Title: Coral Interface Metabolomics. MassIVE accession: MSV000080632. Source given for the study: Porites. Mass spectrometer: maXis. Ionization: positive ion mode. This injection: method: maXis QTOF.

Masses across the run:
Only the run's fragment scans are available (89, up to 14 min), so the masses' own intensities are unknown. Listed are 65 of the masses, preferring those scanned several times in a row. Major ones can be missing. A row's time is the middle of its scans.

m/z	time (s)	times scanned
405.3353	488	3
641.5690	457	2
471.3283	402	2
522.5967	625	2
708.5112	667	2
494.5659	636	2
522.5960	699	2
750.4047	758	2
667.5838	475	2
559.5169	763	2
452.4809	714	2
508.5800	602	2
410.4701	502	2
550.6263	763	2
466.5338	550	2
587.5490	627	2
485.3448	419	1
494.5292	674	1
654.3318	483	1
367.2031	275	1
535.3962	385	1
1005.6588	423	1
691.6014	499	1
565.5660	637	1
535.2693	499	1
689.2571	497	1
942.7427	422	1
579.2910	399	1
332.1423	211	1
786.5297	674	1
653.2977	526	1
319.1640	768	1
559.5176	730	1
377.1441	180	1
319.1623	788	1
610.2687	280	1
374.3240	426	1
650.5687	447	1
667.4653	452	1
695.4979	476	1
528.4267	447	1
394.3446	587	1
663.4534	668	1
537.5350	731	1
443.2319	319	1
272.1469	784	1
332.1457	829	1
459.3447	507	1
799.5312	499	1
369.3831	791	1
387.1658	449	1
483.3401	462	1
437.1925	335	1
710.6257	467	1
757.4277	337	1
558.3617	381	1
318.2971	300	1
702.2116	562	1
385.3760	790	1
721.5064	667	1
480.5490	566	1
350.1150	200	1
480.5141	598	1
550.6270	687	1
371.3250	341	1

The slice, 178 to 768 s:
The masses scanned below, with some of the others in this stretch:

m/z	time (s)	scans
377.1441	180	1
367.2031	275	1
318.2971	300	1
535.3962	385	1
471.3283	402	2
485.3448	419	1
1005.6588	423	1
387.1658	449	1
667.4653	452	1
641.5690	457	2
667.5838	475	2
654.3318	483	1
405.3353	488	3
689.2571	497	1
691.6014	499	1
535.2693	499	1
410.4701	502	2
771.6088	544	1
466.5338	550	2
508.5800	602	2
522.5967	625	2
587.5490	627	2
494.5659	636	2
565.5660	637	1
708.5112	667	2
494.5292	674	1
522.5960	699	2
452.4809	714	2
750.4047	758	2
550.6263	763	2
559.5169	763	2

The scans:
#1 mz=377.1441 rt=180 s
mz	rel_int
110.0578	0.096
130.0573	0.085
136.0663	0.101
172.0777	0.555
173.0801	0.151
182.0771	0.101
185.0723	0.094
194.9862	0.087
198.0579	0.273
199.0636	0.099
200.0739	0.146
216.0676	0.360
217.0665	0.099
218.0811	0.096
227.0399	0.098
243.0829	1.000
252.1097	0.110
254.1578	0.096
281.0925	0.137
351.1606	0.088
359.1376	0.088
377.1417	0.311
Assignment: Tentative composition C17H21N4O6+. This scan alone may not settle the call.

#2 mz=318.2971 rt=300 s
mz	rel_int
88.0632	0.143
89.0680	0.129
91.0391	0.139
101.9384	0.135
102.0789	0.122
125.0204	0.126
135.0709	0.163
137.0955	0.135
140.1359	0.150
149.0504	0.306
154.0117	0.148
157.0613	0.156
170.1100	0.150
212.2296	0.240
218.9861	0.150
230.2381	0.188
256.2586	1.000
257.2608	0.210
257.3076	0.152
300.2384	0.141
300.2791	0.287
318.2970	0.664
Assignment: By mass alone: 91.0391 C3H7O3+. No formula scored well. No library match.

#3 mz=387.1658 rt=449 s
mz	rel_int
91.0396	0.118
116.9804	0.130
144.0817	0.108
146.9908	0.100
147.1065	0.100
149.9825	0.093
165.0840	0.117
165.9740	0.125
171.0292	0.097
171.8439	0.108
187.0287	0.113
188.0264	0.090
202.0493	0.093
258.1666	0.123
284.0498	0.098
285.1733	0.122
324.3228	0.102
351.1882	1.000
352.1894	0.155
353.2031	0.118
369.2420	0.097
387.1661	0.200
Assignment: Precursor loses HCl to 351.1882. By mass alone: 171.0292 C7H7O5+, 91.0396 C3H7O3+. No formula scored well. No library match.

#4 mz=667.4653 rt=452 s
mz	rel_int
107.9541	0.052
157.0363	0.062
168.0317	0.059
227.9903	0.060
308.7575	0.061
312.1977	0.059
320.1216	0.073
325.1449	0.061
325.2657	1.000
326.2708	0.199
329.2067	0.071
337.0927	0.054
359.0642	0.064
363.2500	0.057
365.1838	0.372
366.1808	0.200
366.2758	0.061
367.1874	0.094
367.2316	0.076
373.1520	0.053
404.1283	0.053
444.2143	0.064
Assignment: Candidate ion formulas, none certain: C33H68N2O9P+ 0.09. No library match.

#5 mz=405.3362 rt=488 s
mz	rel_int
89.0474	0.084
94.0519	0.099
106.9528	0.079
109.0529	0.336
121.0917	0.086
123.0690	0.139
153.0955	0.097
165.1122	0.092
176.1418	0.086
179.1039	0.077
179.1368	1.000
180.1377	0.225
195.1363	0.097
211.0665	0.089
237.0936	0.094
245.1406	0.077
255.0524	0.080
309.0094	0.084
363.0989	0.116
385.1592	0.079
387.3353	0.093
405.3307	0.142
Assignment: No formula scored well. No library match.

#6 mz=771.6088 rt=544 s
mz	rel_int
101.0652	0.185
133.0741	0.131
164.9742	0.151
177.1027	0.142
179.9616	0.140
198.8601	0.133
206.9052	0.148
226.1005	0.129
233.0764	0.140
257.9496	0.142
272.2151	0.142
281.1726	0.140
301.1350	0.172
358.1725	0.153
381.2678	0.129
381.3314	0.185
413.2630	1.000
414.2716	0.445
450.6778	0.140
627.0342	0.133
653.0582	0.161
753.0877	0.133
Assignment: A weak lead: HexCer 37:3;O3, C43H79NO9, [M+NH4]+.

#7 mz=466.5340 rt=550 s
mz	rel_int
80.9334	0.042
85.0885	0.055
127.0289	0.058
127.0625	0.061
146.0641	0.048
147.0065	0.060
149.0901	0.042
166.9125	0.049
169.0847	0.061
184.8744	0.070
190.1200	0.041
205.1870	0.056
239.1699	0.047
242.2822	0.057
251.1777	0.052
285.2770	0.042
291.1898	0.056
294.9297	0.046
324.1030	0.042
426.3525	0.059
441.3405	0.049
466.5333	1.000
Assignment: Tentative composition C32H68N+. This scan alone may not settle the call.

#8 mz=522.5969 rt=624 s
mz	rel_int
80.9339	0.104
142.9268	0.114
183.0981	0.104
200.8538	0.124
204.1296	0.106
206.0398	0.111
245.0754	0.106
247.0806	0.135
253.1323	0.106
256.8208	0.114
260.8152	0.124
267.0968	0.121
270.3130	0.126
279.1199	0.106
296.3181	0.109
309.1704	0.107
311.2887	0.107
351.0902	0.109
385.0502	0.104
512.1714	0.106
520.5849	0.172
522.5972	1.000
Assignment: Tentative composition C36H76N+. Some main peaks are unassigned, so the spectrum may be mixed.

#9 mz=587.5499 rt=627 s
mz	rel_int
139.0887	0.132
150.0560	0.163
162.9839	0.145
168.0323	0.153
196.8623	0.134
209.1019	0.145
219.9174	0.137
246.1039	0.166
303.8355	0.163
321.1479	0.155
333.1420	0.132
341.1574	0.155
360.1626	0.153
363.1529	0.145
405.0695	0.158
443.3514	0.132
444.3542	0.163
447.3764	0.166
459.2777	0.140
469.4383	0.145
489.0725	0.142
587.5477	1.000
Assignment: Tentative composition C36H72N2NaO2+. This ion alone may not settle the call. Some main peaks are unassigned, so the spectrum may be mixed.

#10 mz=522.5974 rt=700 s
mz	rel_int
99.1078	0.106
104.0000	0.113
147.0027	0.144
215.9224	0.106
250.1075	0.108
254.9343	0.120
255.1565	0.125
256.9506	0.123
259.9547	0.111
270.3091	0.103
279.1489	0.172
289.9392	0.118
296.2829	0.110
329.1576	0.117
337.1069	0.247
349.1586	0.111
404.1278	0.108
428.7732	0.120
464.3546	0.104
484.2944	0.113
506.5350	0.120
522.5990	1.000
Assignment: Tentative composition C36H76N+. This scan alone may not settle the call. Some main peaks are unassigned, so the spectrum may be mixed.

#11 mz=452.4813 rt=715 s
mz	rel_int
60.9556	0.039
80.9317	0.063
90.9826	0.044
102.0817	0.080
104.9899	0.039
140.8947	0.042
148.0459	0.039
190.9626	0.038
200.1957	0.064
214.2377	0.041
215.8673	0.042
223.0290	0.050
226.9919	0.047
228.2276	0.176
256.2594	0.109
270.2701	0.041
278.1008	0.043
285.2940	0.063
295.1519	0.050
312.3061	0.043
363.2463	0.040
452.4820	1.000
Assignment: Tentative composition C30H62NO+. This scan alone may not settle the call.

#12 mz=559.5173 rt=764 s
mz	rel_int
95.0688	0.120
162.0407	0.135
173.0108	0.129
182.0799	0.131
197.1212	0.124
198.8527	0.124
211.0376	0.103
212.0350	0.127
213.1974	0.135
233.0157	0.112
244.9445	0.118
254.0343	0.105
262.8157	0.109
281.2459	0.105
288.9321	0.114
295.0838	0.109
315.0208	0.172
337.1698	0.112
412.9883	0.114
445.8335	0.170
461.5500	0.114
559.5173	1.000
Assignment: Tentative composition C34H68N2NaO2+. This ion alone may not settle the call.

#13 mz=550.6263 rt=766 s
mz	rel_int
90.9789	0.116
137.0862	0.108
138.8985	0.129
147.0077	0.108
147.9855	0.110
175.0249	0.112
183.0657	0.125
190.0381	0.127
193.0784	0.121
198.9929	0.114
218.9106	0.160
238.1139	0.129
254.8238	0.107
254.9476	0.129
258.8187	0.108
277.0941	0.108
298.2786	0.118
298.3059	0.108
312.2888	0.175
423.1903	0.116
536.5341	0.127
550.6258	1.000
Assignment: Tentative composition C38H80N+. This scan alone may not settle the call. Some main peaks are unassigned, so the spectrum may be mixed.

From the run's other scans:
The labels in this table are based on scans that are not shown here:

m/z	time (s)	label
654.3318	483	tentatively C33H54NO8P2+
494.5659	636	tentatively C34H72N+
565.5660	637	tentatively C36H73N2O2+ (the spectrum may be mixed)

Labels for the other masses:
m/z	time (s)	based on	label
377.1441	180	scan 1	tentatively C17H21N4O6+
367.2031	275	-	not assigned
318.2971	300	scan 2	not assigned
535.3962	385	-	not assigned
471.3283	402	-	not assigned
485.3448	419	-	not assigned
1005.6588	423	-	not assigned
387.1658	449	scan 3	not assigned
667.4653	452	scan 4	not assigned
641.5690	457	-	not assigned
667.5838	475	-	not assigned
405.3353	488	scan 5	not assigned
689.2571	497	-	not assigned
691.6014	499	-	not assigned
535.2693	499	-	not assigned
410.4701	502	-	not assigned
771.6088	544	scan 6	tentatively HexCer 37:3;O3, C43H79NO9 [M+NH4]+
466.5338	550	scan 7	tentatively C32H68N+
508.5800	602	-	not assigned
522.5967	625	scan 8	tentatively C36H76N+ (the spectrum may be mixed)
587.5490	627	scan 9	tentatively C36H72N2NaO2+ (the spectrum may be mixed)
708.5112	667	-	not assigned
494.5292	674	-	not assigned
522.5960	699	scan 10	tentatively C36H76N+ (the spectrum may be mixed)
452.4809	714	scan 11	tentatively C30H62NO+
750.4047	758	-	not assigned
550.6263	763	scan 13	tentatively C38H80N+ (the spectrum may be mixed)
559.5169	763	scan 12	tentatively C34H68N2NaO2+